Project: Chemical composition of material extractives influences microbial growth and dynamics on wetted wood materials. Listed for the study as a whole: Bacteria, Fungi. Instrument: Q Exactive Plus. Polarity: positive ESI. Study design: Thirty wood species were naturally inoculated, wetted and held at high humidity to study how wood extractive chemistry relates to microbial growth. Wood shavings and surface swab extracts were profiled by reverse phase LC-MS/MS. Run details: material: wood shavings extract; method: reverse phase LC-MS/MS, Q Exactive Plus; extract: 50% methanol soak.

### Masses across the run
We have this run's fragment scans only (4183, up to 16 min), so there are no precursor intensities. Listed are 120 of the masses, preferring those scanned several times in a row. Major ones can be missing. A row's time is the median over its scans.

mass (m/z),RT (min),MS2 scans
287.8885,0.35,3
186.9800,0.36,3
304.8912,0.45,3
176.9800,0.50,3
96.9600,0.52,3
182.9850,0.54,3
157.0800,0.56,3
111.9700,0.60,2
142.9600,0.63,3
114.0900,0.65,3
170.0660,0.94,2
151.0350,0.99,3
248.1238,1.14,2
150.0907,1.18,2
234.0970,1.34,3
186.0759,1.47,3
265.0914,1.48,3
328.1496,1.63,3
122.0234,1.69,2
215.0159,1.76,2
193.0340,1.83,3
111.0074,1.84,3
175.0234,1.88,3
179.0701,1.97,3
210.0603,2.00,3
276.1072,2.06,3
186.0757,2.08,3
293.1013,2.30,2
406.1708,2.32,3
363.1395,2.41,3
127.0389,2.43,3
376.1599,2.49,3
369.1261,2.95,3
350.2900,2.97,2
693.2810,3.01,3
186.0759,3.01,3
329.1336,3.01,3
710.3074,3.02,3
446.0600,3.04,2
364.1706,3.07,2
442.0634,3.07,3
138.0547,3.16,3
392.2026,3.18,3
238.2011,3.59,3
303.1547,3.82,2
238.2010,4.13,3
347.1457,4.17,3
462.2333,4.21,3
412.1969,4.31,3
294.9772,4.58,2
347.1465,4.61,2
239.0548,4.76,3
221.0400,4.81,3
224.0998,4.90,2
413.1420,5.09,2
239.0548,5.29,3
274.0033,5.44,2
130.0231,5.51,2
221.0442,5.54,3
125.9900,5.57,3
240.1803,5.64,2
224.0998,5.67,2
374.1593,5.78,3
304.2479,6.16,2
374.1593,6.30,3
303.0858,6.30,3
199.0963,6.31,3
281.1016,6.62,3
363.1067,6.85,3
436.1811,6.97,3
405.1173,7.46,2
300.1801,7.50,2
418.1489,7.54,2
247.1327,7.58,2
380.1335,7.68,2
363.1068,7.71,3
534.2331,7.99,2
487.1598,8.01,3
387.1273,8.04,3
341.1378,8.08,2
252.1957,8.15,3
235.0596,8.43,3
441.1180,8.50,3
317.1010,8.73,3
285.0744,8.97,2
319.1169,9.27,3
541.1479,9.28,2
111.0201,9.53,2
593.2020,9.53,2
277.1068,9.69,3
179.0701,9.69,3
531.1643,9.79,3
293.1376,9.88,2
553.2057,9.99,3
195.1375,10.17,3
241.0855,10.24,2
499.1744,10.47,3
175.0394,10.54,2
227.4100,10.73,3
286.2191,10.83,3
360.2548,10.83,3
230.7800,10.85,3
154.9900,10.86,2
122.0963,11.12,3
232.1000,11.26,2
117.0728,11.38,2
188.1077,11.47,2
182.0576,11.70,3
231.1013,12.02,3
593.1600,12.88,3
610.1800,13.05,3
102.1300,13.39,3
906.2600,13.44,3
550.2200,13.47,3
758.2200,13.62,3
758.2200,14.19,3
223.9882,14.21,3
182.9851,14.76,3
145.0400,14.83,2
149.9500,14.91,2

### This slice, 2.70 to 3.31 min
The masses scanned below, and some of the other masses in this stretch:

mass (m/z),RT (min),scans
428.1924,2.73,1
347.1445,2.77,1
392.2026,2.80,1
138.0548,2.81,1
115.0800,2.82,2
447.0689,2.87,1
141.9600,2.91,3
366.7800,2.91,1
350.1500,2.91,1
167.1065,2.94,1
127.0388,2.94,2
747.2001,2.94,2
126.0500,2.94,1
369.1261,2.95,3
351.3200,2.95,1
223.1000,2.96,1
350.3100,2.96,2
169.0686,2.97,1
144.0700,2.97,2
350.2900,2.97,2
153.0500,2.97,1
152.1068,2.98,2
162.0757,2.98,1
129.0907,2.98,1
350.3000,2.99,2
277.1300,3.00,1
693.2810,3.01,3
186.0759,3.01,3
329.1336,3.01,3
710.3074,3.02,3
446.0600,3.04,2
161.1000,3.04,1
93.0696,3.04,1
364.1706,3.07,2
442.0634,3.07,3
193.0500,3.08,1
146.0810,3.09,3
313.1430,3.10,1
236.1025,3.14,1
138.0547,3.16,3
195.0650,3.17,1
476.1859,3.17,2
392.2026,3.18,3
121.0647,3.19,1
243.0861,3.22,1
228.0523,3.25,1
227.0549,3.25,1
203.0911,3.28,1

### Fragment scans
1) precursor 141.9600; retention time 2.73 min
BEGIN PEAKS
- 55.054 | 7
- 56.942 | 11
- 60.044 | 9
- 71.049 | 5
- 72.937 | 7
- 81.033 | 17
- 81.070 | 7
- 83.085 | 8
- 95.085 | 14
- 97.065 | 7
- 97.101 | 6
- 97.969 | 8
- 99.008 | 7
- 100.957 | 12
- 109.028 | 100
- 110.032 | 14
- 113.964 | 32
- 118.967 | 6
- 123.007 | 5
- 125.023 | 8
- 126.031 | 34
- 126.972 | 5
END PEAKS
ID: Probably not a sample metabolite as such: iron adduct ion, FeC3H4NO2+. This scan alone may not settle the call.

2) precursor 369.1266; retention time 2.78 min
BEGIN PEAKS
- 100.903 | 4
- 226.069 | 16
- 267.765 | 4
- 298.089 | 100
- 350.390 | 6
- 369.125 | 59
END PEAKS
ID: Tentative formulas, best first: C20H21N2O3S+ 0.19.

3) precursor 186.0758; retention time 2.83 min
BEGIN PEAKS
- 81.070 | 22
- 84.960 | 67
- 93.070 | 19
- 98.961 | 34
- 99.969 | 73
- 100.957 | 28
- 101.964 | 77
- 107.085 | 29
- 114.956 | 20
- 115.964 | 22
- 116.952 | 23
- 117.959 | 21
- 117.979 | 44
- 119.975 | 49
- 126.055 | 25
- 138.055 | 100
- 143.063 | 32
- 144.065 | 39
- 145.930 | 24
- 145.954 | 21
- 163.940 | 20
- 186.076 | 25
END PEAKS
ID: Losses from the precursor: C2H2O to 144.065, C2H4O2 to 126.055. Ion formula C8H12NO4+; adduct and structure open. This scan alone may not settle the call. Much of the strong signal is not assigned to this ion.

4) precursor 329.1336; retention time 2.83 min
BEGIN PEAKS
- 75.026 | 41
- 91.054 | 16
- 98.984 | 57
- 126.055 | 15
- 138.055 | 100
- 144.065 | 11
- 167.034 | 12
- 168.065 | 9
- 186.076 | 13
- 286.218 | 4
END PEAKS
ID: Losses from the precursor: C8H13NO5 to 126.055. By mass alone: 91.054 C7H7+.

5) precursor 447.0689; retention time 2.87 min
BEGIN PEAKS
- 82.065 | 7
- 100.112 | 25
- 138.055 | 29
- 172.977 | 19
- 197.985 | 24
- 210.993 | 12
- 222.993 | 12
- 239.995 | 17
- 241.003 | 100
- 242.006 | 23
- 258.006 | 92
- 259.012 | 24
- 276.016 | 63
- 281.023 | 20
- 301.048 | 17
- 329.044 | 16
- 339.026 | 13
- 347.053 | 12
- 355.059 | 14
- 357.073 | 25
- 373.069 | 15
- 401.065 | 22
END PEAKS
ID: Losses from the precursor: CH2O2 to 401.065, C2H2O3 to 373.069. By mass alone: 100.112 C6H14N+. Tentative formulas, best first: C16H19N2O11S+ 0.20; C20H19N2O6S2+ 0.16.

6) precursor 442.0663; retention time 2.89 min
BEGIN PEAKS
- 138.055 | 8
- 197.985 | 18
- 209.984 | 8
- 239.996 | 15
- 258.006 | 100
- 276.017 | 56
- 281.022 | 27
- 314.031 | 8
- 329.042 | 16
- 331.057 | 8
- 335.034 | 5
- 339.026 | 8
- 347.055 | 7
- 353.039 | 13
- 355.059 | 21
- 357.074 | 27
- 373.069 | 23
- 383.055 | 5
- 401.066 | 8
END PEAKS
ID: Tentative formulas, best first: C20H18ClNNaO7+ 0.12.

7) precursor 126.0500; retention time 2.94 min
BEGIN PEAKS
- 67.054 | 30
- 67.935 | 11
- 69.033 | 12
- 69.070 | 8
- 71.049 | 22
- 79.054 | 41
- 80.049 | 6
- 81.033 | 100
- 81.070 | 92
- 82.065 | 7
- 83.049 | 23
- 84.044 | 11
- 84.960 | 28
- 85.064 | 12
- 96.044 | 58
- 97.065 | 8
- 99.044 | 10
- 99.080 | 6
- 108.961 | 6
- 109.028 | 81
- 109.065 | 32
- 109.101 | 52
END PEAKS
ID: By mass alone: 81.070 C6H9+, 79.054 C6H7+, 67.054 C5H7+.

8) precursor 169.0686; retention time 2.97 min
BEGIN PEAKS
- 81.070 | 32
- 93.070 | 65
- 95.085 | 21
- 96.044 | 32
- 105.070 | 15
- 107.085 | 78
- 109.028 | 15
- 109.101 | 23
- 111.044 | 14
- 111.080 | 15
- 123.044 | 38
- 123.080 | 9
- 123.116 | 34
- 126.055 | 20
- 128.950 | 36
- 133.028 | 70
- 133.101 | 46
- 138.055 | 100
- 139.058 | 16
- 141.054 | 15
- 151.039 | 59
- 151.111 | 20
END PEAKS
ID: By mass alone: 109.101 C8H13+, 107.085 C8H11+, 93.070 C7H9+, 81.070 C6H9+.

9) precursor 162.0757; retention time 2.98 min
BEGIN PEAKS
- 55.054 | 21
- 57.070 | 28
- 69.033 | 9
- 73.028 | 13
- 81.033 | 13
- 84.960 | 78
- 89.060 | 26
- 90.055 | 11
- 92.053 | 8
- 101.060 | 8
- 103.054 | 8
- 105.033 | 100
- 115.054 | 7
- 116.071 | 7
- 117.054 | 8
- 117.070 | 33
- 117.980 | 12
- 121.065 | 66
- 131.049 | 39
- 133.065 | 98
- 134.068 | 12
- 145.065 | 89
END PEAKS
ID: By mass alone: 90.055 C3H8NO2+, 89.060 C4H9O2+, 73.028 C3H5O2+, 57.070 C4H9+, 55.054 C4H7+.

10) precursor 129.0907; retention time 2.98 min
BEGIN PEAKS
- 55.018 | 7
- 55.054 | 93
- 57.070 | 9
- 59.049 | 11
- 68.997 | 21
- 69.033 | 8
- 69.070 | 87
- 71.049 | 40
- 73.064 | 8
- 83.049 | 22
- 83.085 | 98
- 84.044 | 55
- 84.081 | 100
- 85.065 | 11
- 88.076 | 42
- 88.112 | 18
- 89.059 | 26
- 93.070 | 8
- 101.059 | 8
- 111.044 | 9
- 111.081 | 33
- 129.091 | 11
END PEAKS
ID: Losses from the precursor: H2O to 111.081, CH2O2 to 83.085, C2H6O to 83.049, C2H4O2 to 69.070. By mass alone: 84.081 C5H10N+, 84.044 C4H6NO+, 83.085 C6H11+, 69.070 C5H9+, 55.054 C4H7+.

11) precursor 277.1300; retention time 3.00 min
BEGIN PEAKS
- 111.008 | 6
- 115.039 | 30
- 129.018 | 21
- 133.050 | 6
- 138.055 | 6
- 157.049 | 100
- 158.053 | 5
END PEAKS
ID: C12H20O7, seen as [M+H]+. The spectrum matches Triethyl citrate, CCOC(=O)CC(O)(CC(=O)OCC)C(=O)OCC (MSI level 2). (Organic acids and derivatives / Carboxylic acids and derivatives)

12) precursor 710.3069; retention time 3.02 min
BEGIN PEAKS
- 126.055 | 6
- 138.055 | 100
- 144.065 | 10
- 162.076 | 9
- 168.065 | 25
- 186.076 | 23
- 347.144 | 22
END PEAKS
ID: Ion formula probably C28H48N5O16+. This ion alone may not settle the call.

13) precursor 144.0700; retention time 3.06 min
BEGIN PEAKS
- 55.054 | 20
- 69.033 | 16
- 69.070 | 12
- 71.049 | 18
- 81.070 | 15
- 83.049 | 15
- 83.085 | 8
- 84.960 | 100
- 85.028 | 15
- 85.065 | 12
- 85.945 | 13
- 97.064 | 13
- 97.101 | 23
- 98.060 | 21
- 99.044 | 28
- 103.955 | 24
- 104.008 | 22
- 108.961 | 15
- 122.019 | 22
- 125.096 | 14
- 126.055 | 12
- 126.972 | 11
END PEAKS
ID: By mass alone: 97.101 C7H13+, 83.085 C6H11+, 81.070 C6H9+, 69.070 C5H9+.

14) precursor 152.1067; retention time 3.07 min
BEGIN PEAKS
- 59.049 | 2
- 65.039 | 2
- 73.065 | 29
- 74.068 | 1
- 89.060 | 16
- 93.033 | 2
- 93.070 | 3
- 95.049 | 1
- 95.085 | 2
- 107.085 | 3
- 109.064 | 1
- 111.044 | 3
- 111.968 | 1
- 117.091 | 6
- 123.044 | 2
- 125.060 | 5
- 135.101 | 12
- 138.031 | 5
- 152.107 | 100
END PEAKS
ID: Ion formula C9H14NO+; adduct and structure open.

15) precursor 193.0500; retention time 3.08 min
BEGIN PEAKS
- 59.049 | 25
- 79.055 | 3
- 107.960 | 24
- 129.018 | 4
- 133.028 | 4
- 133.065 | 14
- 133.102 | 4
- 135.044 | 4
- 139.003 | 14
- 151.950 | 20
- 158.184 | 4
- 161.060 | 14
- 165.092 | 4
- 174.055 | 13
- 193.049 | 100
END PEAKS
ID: Losses from the precursor: C2H4O2 to 133.028. Ion formula probably C10H9O4+. This ion alone may not settle the call.

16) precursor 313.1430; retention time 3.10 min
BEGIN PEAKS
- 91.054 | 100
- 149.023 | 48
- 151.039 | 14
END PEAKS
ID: [M+H]+ of C19H20O4: Benzyl butyl phthalate, CCCCOC(=O)c1ccccc1C(=O)OCc1ccccc1, or an isomer much like it. Class: Benzene and substituted derivatives.
Chance of each structure for C19H20O4 [M+H]+: Benzyl butyl phthalate, CCCCOC(=O)c1ccccc1C(=O)OCc1ccccc1, p=48%; none of these, p=52%

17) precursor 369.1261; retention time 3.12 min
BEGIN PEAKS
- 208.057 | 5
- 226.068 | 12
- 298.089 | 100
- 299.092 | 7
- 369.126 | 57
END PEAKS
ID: Ion formula probably C14H22N2NaO8+. This ion alone may not settle the call.

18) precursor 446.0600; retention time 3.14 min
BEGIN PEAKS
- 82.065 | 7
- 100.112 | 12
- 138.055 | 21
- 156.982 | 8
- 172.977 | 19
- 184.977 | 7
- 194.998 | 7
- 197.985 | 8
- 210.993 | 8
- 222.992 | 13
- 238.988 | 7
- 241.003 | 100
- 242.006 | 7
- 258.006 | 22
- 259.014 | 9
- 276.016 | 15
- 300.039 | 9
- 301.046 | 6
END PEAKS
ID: By mass alone: 100.112 C6H14N+, 82.065 C5H8N+.

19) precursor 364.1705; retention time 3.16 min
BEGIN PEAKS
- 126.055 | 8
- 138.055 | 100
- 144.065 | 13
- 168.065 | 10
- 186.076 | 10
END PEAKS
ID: Ion formula probably C14H26N3O8+.
Chance of each structure: CC(=O)NC1C(O)OC(CO)C(O)C1OC(C)C(=O)NC(C)C(N)=O as [M+H]+, p=13%; (anNAM)-A, CC(=O)NC1C2OCC(O2)C(O)C1OC(C)C(=O)NC(C)C(=O)O as [M+NH4]+ (in silico), p=10%; none of these, p=77%

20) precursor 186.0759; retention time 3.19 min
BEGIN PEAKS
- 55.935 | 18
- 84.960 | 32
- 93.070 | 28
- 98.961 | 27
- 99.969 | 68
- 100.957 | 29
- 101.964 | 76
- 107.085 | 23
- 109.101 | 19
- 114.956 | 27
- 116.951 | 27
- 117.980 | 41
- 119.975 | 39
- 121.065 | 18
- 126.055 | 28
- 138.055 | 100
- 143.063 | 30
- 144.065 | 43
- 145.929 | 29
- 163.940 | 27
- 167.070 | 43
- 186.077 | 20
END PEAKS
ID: Losses from the precursor: C2H2O to 144.065, C2H4O2 to 126.055. Ion formula probably C8H12NO4+. Much of the strong signal is not assigned to this ion.

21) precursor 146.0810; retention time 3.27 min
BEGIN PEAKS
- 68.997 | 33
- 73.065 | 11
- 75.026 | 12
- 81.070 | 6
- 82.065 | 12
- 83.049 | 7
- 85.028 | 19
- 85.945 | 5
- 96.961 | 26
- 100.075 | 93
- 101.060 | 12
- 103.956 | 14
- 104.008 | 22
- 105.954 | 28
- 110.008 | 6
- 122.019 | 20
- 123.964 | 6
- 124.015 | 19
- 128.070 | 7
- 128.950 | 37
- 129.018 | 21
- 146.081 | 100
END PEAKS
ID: Losses from the precursor: CH3NO to 101.060, CH2O2 to 100.075, CH2O2 + H2O to 82.065. C6H12NO3+; most likely C6H11NO3 as [M+H]+. No structure assigned.

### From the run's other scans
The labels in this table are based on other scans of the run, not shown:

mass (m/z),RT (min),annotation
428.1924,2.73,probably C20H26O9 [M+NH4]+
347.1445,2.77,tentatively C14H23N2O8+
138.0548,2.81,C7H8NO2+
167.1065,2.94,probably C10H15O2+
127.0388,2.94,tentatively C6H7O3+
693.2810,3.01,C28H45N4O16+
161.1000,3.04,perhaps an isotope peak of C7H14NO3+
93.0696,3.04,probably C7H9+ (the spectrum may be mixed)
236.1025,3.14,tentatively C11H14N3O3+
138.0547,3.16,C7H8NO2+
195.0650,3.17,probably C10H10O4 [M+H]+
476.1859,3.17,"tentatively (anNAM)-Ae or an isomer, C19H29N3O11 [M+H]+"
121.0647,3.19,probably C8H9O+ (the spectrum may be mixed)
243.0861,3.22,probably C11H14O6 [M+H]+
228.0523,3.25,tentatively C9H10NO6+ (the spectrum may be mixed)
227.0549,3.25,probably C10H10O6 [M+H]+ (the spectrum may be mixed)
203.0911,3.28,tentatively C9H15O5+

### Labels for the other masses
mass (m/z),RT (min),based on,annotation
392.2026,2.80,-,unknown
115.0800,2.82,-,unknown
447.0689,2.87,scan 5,unknown
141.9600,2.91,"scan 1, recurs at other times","probably an iron adduct ion (perhaps background, or a peak's tail)"
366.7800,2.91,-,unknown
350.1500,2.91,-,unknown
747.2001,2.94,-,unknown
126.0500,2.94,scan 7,unknown
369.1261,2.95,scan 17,tentatively C14H22N2NaO8+
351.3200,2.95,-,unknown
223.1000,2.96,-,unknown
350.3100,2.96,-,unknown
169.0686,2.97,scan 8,unknown
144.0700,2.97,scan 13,unknown
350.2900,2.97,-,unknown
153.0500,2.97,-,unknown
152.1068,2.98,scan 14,probably C9H14NO+
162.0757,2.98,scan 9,unknown
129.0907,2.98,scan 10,unknown
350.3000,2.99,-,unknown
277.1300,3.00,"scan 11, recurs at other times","putatively Triethyl citrate, C12H20O7 [M+H]+, usually a lab contaminant (perhaps background, or a peak's tail)"
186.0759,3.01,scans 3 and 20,probably C8H12NO4+ (the spectrum may be mixed)
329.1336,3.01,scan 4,unknown
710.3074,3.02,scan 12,tentatively C28H48N5O16+
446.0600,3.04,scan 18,unknown
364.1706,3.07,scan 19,tentatively C14H26N3O8+
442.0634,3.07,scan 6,unknown
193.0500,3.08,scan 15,tentatively C10H9O4+
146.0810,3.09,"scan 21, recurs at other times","probably C6H11NO3 [M+H]+ (perhaps background, or a peak's tail)"
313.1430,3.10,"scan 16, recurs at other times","Benzyl butyl phthalate or an isomer, C19H20O4 [M+H]+, usually a lab contaminant (perhaps background, or a peak's tail)"
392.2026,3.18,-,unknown